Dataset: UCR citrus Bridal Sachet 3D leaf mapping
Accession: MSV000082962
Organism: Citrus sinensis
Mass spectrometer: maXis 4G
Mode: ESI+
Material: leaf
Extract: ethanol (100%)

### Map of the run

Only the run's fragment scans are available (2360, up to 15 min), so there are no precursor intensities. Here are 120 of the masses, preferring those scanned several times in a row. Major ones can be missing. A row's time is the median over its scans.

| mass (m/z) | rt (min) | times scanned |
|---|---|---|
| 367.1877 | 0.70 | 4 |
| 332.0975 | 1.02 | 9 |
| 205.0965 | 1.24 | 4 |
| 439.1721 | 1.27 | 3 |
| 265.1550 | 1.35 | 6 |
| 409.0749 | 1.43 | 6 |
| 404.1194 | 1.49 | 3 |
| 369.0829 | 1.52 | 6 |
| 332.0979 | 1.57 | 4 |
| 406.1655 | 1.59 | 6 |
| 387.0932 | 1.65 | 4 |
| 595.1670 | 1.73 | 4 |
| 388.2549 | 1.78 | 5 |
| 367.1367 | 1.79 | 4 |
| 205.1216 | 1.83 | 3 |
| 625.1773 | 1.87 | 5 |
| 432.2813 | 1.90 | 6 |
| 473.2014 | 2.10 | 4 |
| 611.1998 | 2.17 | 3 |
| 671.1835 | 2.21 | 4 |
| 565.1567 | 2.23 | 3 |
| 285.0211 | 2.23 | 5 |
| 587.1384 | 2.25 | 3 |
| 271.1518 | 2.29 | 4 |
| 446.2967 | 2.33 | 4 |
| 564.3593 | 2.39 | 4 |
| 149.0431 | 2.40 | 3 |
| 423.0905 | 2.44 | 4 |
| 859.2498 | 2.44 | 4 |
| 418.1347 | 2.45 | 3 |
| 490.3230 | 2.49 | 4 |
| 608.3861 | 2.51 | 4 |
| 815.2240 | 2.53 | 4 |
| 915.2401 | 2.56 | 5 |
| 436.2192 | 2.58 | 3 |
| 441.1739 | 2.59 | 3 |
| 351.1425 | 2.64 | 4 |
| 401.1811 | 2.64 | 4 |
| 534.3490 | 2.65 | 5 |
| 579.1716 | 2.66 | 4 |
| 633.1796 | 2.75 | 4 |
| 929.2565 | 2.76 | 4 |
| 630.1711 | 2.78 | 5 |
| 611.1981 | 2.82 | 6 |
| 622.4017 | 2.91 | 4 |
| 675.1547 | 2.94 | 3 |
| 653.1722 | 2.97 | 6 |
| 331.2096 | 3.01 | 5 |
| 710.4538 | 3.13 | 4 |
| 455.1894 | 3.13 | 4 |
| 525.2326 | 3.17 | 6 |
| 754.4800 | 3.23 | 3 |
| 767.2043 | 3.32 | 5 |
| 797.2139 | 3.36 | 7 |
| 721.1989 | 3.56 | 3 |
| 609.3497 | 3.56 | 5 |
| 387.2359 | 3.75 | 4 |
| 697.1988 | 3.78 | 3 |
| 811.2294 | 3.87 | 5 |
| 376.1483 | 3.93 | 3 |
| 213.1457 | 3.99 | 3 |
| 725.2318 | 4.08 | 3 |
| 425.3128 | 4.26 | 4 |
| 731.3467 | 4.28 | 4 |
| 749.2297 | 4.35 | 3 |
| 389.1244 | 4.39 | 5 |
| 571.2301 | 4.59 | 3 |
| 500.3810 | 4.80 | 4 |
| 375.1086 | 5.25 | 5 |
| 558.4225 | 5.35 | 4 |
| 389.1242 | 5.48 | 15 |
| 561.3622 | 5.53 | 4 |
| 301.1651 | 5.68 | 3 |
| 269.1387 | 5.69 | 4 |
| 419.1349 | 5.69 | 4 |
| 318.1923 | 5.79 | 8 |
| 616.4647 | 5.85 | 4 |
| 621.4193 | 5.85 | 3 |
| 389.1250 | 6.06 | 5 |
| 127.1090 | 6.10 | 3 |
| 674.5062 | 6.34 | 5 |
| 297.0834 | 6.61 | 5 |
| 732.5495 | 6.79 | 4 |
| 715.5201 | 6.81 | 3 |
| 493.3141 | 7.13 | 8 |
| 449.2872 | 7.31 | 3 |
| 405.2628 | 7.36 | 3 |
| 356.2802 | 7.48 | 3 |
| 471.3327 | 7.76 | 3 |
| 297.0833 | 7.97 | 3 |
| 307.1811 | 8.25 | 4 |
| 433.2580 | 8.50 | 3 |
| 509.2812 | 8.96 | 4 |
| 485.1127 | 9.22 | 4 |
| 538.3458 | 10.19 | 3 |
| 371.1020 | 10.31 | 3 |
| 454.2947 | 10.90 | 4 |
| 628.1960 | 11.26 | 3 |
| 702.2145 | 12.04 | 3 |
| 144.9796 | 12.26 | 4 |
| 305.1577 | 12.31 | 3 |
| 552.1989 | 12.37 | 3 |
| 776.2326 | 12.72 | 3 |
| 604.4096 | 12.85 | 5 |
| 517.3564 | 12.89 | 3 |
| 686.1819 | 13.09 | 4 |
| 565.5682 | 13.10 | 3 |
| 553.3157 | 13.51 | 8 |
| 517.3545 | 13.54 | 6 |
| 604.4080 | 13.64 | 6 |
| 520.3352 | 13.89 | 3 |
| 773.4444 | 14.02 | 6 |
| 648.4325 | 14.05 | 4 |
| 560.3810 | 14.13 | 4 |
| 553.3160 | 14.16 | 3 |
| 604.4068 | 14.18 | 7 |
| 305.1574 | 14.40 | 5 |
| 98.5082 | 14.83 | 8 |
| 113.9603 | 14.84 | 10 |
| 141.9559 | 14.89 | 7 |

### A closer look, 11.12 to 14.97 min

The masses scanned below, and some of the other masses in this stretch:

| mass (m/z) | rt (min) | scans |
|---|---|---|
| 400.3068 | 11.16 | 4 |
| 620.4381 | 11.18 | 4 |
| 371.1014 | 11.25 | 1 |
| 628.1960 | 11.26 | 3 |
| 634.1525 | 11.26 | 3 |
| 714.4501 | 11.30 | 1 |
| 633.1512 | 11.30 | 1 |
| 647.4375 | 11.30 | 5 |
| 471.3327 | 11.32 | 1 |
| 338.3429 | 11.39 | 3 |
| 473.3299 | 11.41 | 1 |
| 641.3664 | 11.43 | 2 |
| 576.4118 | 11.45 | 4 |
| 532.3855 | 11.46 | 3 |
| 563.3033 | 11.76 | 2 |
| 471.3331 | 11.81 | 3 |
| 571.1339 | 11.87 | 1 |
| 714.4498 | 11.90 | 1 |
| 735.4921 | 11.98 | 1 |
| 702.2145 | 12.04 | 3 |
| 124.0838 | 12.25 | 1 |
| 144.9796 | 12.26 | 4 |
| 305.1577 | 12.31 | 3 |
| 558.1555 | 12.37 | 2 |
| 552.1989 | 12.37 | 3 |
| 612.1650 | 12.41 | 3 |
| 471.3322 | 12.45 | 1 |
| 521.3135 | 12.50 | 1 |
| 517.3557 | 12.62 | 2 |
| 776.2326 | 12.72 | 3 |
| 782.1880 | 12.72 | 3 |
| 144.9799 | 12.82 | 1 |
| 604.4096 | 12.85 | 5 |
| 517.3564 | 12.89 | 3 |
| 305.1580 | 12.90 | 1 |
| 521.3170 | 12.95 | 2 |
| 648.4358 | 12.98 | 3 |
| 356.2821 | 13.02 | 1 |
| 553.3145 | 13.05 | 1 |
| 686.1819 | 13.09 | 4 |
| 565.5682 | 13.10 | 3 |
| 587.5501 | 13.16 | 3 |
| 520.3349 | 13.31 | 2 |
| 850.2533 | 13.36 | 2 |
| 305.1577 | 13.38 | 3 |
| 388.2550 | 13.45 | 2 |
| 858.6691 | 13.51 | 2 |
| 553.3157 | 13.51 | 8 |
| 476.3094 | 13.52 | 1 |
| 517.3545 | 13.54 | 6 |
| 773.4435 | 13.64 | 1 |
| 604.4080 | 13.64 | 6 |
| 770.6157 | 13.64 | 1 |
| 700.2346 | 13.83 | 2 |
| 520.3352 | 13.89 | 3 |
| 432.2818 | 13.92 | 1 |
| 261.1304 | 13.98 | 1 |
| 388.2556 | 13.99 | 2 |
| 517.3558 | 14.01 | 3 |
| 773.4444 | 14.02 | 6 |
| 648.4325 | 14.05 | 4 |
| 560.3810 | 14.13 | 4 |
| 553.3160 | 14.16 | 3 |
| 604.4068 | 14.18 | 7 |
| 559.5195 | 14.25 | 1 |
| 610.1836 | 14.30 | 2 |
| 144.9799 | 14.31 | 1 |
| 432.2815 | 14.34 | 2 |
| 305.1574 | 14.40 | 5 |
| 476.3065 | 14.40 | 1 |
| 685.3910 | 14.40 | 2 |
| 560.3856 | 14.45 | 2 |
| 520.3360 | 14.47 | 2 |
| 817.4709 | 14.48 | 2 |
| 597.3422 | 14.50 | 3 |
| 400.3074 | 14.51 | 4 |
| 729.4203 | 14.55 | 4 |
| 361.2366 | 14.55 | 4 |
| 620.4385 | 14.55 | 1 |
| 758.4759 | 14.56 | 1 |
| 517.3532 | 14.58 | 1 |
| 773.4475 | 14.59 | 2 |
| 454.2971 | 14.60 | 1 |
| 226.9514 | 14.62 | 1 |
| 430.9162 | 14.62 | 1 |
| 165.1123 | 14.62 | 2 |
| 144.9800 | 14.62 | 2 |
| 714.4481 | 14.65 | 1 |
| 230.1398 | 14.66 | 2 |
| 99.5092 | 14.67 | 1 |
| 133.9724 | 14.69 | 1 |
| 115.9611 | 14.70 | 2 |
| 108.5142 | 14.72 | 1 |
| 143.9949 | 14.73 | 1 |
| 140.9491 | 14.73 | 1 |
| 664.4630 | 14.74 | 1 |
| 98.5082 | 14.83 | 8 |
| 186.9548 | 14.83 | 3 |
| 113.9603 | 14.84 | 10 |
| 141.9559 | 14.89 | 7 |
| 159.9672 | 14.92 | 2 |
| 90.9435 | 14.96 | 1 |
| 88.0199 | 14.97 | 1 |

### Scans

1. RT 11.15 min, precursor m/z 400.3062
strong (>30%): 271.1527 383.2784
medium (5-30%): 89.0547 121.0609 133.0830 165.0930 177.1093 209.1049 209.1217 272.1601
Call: C22H42NO5+; most likely C22H38O5 as [M+NH4]+. No structure assigned. This scan alone may not settle the call.
Peak assignments: 271.1527 = C14H23O5+; 383.2784 = C22H39O5+ loss of NH3
Ranked candidates for C22H38O5 [M+NH4]+: Triton X-45(n=4), CC(C)(C)CC(C)(C)c1ccc(OCCOCCOCCOCCO)cc1 (34%); something else (66%)

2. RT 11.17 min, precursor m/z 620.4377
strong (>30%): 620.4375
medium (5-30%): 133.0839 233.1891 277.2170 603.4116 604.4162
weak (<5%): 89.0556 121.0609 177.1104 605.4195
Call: [M+NH4]+ of C32H58O10; best candidate, uncertain: Igepal CA, CC(C)(C)CC(C)(C)c1ccc(OCCOCCOCCOCCOCCOCCOCCOCCOCCO)cc1. Class: Benzene and substituted derivatives.
Peak assignments: 133.0839 = C6H13O3+; 177.1104 = C8H17O4+; 233.1891 = C16H25O+; 277.2170 = C18H29O2+; 603.4116 = C32H59O10+ loss of NH3; 620.4375 = C32H62NO10+ precursor
Ranked candidates for C32H58O10 [M+NH4]+: Igepal CA, CC(C)(C)CC(C)(C)c1ccc(OCCOCCOCCOCCOCCOCCOCCOCCOCCO)cc1 (59%); CCCCCCCCc1ccc(OCCOCCOCCOCCOCCOCCOCCOCCOCCO)cc1 (13%); something else (28%)

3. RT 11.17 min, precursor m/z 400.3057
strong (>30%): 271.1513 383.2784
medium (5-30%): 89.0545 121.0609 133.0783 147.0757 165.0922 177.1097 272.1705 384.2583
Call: C22H42NO5+; most likely C22H38O5 as [M+NH4]+. No structure assigned. This scan alone may not settle the call.
Peak assignments: 271.1513 = C14H23O5+; 383.2784 = C22H39O5+ loss of NH3
Ranked candidates for C22H38O5 [M+NH4]+: Triton X-45(n=4), CC(C)(C)CC(C)(C)c1ccc(OCCOCCOCCOCCO)cc1 (34%); something else (66%)

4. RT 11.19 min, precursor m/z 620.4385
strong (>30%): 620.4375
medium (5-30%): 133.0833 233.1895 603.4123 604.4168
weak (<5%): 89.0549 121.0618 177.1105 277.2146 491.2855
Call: [M+NH4]+ of C32H58O10; best candidate, uncertain: Igepal CA, CC(C)(C)CC(C)(C)c1ccc(OCCOCCOCCOCCOCCOCCOCCOCCOCCO)cc1. Class: Benzene and substituted derivatives.
Peak assignments: 177.1105 = C8H17O4+; 233.1895 = C16H25O+; 277.2146 = C18H29O2+; 491.2855 = C24H43O10+; 603.4123 = C32H59O10+ loss of NH3; 620.4375 = C32H62NO10+ precursor
Ranked candidates for C32H58O10 [M+NH4]+: Igepal CA, CC(C)(C)CC(C)(C)c1ccc(OCCOCCOCCOCCOCCOCCOCCOCCOCCO)cc1 (59%); CCCCCCCCc1ccc(OCCOCCOCCOCCOCCOCCOCCOCCOCCO)cc1 (13%); something else (28%)

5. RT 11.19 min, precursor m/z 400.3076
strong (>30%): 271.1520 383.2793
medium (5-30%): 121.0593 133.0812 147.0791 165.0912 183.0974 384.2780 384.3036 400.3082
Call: Composition C22H42NO5+; not identified further. This scan alone may not settle the call.
Peak assignments: 147.0791 = C10H11O+; 165.0912 = C10H13O2+; 271.1520 = C14H23O5+; 383.2793 = C22H39O5+ loss of NH3; 400.3082 = C22H42NO5+ precursor

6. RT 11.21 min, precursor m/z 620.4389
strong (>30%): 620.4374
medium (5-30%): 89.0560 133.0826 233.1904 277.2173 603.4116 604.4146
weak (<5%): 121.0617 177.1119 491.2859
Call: [M+NH4]+ of C32H58O10; best candidate, uncertain: Igepal CA, CC(C)(C)CC(C)(C)c1ccc(OCCOCCOCCOCCOCCOCCOCCOCCOCCO)cc1.
Peak assignments: 177.1119 = C8H17O4+; 233.1904 = C16H25O+; 277.2173 = C18H29O2+; 491.2859 = C24H43O10+; 603.4116 = C32H59O10+ loss of NH3; 620.4374 = C32H62NO10+ precursor
Ranked candidates for C32H58O10 [M+NH4]+: Igepal CA, CC(C)(C)CC(C)(C)c1ccc(OCCOCCOCCOCCOCCOCCOCCOCCOCCO)cc1 (59%); CCCCCCCCc1ccc(OCCOCCOCCOCCOCCOCCOCCOCCOCCO)cc1 (13%); something else (28%)

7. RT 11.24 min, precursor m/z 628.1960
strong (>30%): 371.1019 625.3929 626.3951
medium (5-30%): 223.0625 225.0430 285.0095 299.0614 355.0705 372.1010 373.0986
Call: Reads as siloxane background ion. This scan alone may not settle the call.

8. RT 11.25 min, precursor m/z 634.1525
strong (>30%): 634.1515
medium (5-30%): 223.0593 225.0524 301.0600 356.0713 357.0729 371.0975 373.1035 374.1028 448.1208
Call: Tentative formulas, best first: C30H29NNaO13+ 0.09. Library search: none.

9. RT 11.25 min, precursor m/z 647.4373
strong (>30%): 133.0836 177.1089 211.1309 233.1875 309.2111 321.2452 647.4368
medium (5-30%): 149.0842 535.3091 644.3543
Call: Ion formula probably C34H63O11+. This scan alone may not settle the call. Much of the strong signal is not assigned to this ion.

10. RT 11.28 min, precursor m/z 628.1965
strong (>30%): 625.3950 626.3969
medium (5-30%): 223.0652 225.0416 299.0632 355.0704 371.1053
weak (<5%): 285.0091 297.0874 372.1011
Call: Reads as siloxane background ion. This scan alone may not settle the call.

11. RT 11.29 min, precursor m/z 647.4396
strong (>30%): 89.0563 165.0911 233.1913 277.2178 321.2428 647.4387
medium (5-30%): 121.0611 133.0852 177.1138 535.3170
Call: Ion formula probably C34H63O11+. This scan alone may not settle the call.

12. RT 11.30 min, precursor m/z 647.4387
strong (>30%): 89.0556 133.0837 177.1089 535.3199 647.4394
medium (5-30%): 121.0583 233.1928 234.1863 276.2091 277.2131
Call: Ion formula probably C34H63O11+. This scan alone may not settle the call. Much of the strong signal is not assigned to this ion.

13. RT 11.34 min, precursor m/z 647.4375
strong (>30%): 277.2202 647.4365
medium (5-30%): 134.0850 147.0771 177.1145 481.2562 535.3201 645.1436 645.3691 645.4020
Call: Ion formula probably C34H63O11+. This scan alone may not settle the call. Much of the strong signal is not assigned to this ion.

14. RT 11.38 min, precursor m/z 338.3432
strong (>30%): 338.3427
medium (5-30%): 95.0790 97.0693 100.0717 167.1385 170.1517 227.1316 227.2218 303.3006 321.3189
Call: Composition C22H44NO+; not identified further. This scan alone may not settle the call.

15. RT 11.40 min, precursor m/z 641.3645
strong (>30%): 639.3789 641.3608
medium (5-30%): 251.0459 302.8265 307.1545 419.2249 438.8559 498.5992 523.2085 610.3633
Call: Composition C32H58KO10+; not identified further. This ion alone may not settle the call.

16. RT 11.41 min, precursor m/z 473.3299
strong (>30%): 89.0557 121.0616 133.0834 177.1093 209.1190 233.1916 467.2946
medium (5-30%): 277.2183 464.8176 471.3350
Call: Ion formula probably C26H47O7+. What was isolated is the M+2 isotope of that ion.

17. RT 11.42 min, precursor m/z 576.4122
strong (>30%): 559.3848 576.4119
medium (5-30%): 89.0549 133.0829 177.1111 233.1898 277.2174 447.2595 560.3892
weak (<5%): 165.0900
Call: [M+NH4]+ of C30H54O9, probably Anapoe-X-114, CC(C)(C)CC(C)(C)c1ccc(OCCOCCOCCOCCOCCOCCOCCOCCO)cc1.
Peak assignments: 165.0900 = C10H13O2+; 177.1111 = C8H17O4+; 233.1898 = C16H25O+; 277.2174 = C18H29O2+; 447.2595 = C22H39O9+; 559.3848 = C30H55O9+ loss of NH3; 576.4119 = C30H58NO9+ precursor
Ranked candidates for C30H54O9 [M+NH4]+: Anapoe-X-114, CC(C)(C)CC(C)(C)c1ccc(OCCOCCOCCOCCOCCOCCOCCOCCO)cc1 (75%); CCCCCCCCc1ccc(OCCOCCOCCOCCOCCOCCOCCOCCO)cc1 (4%); something else (21%)

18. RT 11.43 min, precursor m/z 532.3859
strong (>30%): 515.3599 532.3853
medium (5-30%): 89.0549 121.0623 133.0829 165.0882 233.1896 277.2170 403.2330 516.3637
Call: [M+NH4]+ of C28H50O8, probably CC(C)(C)CC(C)(C)c1ccc(OCCOCCOCCOCCOCCOCCOCCO)cc1. Class: Benzene and substituted derivatives.
Peak assignments: 233.1896 = C16H25O+; 277.2170 = C18H29O2+; 403.2330 = C20H35O8+; 515.3599 = C28H51O8+ loss of NH3; 532.3853 = C28H54NO8+ precursor
Ranked candidates for C28H50O8 [M+NH4]+: CC(C)(C)CC(C)(C)c1ccc(OCCOCCOCCOCCOCCOCCOCCO)cc1 (76%); CCCCCC(C)(C)c1ccc(OCCOCCOCCOCCOCCOCCOCCO)cc1 (4%); something else (20%)

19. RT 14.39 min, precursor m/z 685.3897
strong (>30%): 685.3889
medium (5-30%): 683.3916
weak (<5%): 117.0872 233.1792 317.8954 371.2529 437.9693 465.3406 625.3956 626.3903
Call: Composition C34H62KO11+; not identified further. This ion alone may not settle the call.

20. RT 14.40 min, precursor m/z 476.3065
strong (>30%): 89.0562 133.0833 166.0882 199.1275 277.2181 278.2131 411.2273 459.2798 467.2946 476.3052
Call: Ion formula probably C20H46NO11+. This scan alone may not settle the call. Much of the strong signal is not assigned to this ion.

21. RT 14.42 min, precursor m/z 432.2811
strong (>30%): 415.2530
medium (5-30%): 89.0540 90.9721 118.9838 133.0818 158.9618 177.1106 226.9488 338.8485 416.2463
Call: Ion formula probably C18H42NO10+. This spectrum alone may not be enough to confirm it.
Peak assignments: 177.1106 = C8H17O4+; 415.2530 = C18H39O10+ loss of NH3; 416.2463 = C17H38NO10+ loss of CH4
Ranked candidates for C18H38O10 [M+NH4]+: Nonaethylene glycol, OCCOCCOCCOCCOCCOCCOCCOCCOCCO (41%); something else (59%)

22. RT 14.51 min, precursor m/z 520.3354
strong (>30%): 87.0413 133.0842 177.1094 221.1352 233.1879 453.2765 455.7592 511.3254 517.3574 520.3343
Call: Ion formula probably C22H50NO12+. Much of the strong signal is not assigned to this ion.

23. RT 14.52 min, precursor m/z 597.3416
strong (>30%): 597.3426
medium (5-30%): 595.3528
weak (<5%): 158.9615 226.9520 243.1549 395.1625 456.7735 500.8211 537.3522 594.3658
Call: Composition C30H54KO9+; not identified further. This ion alone may not settle the call.

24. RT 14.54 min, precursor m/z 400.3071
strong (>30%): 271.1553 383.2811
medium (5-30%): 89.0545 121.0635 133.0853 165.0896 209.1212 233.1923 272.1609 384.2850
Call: [M+NH4]+ of C22H38O5; best candidate, uncertain: Triton X-45(n=4), CC(C)(C)CC(C)(C)c1ccc(OCCOCCOCCOCCO)cc1. Class: Benzene and substituted derivatives.
Peak assignments: 121.0635 = C8H9O+; 165.0896 = C10H13O2+; 271.1553 = C14H23O5+; 383.2811 = C22H39O5+ loss of NH3
Ranked candidates for C22H38O5 [M+NH4]+: Triton X-45(n=4), CC(C)(C)CC(C)(C)c1ccc(OCCOCCOCCOCCO)cc1 (65%); CCCCCC(C)(C)c1ccc(OCCOCCOCCOCCO)cc1 (3%); something else (32%)

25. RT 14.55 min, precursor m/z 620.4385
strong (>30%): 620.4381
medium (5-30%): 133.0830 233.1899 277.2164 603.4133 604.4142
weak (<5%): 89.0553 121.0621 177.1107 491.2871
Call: [M+NH4]+ of C32H58O10; best candidate, uncertain: Igepal CA, CC(C)(C)CC(C)(C)c1ccc(OCCOCCOCCOCCOCCOCCOCCOCCOCCO)cc1. Class: Benzene and substituted derivatives.
Peak assignments: 177.1107 = C8H17O4+; 233.1899 = C16H25O+; 277.2164 = C18H29O2+; 491.2871 = C24H43O10+; 603.4133 = C32H59O10+ loss of NH3; 620.4381 = C32H62NO10+ precursor
Ranked candidates for C32H58O10 [M+NH4]+: Igepal CA, CC(C)(C)CC(C)(C)c1ccc(OCCOCCOCCOCCOCCOCCOCCOCCOCCO)cc1 (60%); CCCCCCCCc1ccc(OCCOCCOCCOCCOCCOCCOCCOCCOCCO)cc1 (13%); something else (27%)

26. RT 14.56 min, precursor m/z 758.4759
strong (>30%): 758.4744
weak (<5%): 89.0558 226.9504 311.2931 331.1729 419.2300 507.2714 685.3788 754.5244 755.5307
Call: Composition C32H72NO18+; not identified further. This ion alone may not settle the call.

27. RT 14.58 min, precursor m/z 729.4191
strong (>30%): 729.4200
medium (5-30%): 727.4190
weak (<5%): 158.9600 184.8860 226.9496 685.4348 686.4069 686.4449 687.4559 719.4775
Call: Ion formula probably C39H62NaO11+. This scan alone may not settle the call.

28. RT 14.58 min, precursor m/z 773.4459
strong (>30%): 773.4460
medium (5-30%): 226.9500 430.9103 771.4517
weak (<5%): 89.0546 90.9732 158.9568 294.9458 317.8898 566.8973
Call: Ion formula probably C41H66NaO12+. This scan alone may not settle the call.

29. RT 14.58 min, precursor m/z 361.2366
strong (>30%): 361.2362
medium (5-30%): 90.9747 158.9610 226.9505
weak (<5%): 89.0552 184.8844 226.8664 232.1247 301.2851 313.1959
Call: Ion formula probably C20H34NaO4+. This scan alone may not settle the call.

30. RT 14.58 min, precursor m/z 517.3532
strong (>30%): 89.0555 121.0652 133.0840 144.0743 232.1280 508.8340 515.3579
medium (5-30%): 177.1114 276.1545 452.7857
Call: Ion formula probably C28H51O8+. What was isolated is the M+2 isotope of that ion.

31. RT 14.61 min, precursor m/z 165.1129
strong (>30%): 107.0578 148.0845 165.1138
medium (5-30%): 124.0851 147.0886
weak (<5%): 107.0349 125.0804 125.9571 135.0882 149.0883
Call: Composition C8H13N4+; not identified further. This scan alone may not settle the call.

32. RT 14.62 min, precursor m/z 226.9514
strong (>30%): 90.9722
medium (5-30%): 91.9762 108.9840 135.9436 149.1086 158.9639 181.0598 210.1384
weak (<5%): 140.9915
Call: Reads as salt cluster ion.

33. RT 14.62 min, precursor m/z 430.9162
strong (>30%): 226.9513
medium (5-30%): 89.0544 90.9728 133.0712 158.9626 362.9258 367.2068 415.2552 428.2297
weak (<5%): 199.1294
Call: Reads as salt cluster ion. This scan alone may not settle the call.

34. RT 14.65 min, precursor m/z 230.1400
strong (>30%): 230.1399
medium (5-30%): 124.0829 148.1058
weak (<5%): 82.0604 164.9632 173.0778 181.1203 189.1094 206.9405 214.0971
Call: Composition C12H16N5+; not identified further. This scan alone may not settle the call.

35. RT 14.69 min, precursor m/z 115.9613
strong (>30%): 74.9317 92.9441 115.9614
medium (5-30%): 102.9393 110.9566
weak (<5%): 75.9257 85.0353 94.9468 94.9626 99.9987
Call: Reads as inorganic or metal-containing ion.

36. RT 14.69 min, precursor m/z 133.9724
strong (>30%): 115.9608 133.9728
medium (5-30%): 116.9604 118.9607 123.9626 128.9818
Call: Ion formula probably C3H4NOS2+.
Peak assignments: 115.9608 = C3H2NS2+ loss of H2O; 133.9728 = C3H4NOS2+ precursor
Ranked candidates for C3H3NOS2 [M+H]+: N-(1,3-dithiol-2-ylidene)hydroxylamine, ON=c1sccs1 (35%); N-(dithiol-3-ylidene)hydroxylamine, ON=c1ccss1 (10%); something else (55%)

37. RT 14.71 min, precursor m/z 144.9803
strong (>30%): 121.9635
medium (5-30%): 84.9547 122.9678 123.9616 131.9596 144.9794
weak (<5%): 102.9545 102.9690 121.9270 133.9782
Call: Reads as inorganic or metal-containing ion.

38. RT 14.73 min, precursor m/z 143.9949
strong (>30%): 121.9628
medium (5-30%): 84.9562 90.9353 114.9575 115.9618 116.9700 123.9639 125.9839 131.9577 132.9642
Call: Reads as inorganic or metal-containing ion.

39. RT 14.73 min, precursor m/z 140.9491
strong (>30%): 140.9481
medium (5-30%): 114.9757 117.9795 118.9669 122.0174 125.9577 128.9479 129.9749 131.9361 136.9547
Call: Reads as inorganic or metal-containing ion. This scan alone may not settle the call.

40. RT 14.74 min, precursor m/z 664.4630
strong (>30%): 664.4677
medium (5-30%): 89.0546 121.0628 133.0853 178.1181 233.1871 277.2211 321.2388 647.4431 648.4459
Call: Ion formula probably C34H66NO11+.
Peak assignments: 121.0628 = C8H9O+; 133.0853 = C6H13O3+; 233.1871 = C16H25O+; 321.2388 = C20H33O3+; 664.4677 = C34H66NO11+ precursor

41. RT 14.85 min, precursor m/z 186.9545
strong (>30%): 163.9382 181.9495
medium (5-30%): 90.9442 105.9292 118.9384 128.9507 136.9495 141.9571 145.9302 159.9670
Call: Reads as inorganic or metal-containing ion.

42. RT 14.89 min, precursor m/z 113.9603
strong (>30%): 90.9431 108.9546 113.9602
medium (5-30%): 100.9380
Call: Reads as inorganic or metal-containing ion.

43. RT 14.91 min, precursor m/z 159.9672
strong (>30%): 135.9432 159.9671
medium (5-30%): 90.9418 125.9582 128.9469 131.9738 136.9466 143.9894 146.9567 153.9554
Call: Reads as inorganic or metal-containing ion. This scan alone may not settle the call.

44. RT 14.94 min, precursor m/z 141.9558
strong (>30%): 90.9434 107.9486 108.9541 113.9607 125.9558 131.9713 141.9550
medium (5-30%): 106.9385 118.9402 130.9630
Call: Reads as inorganic or metal-containing ion.

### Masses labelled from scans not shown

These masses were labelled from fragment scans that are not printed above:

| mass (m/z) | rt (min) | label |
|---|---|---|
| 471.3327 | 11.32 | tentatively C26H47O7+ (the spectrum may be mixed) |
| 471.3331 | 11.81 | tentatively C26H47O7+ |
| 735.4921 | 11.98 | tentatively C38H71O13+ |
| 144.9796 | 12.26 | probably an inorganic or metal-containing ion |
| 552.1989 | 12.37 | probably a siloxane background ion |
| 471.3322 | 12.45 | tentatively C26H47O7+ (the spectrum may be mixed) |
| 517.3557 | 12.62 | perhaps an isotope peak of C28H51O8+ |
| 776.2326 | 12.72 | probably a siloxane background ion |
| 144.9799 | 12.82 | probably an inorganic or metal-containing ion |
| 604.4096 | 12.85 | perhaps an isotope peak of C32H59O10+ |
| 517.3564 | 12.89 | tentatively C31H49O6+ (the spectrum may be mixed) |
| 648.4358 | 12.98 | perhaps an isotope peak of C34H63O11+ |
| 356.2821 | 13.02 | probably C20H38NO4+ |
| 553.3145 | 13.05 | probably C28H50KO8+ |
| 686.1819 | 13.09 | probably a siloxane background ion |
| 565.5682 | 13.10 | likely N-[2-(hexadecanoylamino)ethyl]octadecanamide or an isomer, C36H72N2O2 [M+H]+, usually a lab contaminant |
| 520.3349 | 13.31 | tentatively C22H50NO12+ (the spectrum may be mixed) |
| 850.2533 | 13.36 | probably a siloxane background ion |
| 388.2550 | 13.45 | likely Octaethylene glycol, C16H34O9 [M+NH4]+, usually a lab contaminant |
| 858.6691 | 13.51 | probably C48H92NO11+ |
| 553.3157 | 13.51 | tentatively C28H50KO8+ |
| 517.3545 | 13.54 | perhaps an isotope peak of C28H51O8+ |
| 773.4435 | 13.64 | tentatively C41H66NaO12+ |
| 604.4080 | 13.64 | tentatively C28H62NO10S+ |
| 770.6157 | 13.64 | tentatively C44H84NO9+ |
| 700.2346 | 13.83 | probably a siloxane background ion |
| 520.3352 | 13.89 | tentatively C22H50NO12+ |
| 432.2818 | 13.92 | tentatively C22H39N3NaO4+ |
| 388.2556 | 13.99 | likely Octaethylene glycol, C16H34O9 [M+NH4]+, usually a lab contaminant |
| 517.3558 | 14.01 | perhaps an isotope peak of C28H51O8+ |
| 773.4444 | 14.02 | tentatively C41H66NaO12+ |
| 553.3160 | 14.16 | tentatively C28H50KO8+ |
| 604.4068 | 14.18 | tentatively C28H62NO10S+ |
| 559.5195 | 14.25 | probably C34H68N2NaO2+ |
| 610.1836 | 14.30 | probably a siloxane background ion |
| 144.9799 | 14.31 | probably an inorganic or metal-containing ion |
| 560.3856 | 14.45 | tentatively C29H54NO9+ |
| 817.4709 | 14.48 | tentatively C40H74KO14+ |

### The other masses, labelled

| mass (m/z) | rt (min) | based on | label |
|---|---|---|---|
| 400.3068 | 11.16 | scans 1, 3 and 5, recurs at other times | probably C22H38O5 [M+NH4]+ (perhaps background, or a peak's tail) |
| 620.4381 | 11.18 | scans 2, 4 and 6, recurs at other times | tentatively Igepal CA, C32H58O10 [M+NH4]+, usually a lab contaminant (perhaps background, or a peak's tail) |
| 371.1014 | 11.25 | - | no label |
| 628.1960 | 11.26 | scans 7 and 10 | probably a siloxane background ion |
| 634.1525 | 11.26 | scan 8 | no label |
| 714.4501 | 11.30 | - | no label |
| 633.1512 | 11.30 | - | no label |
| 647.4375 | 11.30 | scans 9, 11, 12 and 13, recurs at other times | tentatively C34H63O11+ (the spectrum may be mixed) (perhaps background, or a peak's tail) |
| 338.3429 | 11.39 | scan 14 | probably C22H44NO+ |
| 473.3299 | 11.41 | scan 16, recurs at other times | perhaps an isotope peak of C26H47O7+ (perhaps background, or a peak's tail) |
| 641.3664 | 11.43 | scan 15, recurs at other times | probably C32H58KO10+ (perhaps background, or a peak's tail) |
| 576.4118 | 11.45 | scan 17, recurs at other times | likely Anapoe-X-114, C30H54O9 [M+NH4]+, usually a lab contaminant (perhaps background, or a peak's tail) |
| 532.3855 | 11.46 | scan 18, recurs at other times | likely CC(C)(C)CC(C)(C)c1ccc(OCCOCCOCCOCCOCCOCCOCCO)cc1, C28H50O8 [M+NH4]+, usually a lab contaminant (perhaps background, or a peak's tail) |
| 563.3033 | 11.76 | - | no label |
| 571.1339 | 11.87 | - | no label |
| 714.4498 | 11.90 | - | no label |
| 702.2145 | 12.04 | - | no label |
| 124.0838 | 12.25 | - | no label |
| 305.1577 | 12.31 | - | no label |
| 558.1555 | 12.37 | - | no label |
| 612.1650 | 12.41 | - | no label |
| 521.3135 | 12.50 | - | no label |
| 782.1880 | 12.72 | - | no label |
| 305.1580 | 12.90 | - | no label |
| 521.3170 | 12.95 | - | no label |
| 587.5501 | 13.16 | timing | probably [M+Na]+ of the molecule that gives 565.5682 (likely N-[2-(hexadecanoylamino)ethyl]octadecanamide or an isomer), usually a lab contaminant |
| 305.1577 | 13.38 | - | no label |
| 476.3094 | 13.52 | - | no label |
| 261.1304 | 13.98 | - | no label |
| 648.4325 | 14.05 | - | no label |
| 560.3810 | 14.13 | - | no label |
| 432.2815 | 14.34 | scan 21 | tentatively C18H42NO10+ |
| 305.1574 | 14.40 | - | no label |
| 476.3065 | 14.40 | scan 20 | tentatively C20H46NO11+ (the spectrum may be mixed) |
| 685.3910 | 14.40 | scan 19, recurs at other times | probably C34H62KO11+ (perhaps background, or a peak's tail) |
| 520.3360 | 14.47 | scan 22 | tentatively C22H50NO12+ (the spectrum may be mixed) |
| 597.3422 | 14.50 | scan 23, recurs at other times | probably C30H54KO9+ (perhaps background, or a peak's tail) |
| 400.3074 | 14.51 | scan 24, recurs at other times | tentatively Triton X-45(n=4), C22H38O5 [M+NH4]+, usually a lab contaminant (perhaps background, or a peak's tail) |
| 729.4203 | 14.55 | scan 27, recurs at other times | tentatively C39H62NaO11+ (perhaps background, or a peak's tail) |
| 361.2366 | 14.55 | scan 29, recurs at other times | tentatively C20H34NaO4+ (perhaps background, or a peak's tail) |
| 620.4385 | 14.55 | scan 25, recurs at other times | tentatively Igepal CA, C32H58O10 [M+NH4]+, usually a lab contaminant (perhaps background, or a peak's tail) |
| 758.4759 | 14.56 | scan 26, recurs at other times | probably C32H72NO18+ (perhaps background, or a peak's tail) |
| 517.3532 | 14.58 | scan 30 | perhaps an isotope peak of C28H51O8+ |
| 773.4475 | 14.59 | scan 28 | tentatively C41H66NaO12+ |
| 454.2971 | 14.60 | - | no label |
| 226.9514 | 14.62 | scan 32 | probably a salt cluster ion |
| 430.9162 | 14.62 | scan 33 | probably a salt cluster ion |
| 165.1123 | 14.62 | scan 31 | probably C8H13N4+ |
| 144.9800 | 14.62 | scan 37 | probably an inorganic or metal-containing ion |
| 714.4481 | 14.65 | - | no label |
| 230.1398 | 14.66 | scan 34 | probably C12H16N5+ |
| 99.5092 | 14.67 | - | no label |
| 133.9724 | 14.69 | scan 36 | tentatively C3H4NOS2+ |
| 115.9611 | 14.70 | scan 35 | probably an inorganic or metal-containing ion |
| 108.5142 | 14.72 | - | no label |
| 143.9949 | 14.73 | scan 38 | probably an inorganic or metal-containing ion |
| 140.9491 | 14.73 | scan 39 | probably an inorganic or metal-containing ion |
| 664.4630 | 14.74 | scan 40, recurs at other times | tentatively C34H66NO11+ (perhaps background, or a peak's tail) |
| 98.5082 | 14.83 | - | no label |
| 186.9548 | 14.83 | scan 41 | probably an inorganic or metal-containing ion |
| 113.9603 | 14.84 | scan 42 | probably an inorganic or metal-containing ion |
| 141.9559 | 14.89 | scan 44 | probably an inorganic or metal-containing ion |
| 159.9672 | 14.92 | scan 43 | probably an inorganic or metal-containing ion |
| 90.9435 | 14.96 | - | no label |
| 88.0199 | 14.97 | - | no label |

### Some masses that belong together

- At 13.10 min, 2 masses probably come from one molecule, likely N-[2-(hexadecanoylamino)ethyl]octadecanamide or an isomer (C36H72N2O2), usually a lab contaminant: 565.5682 [M+H]+ and 587.5501 [M+Na]+.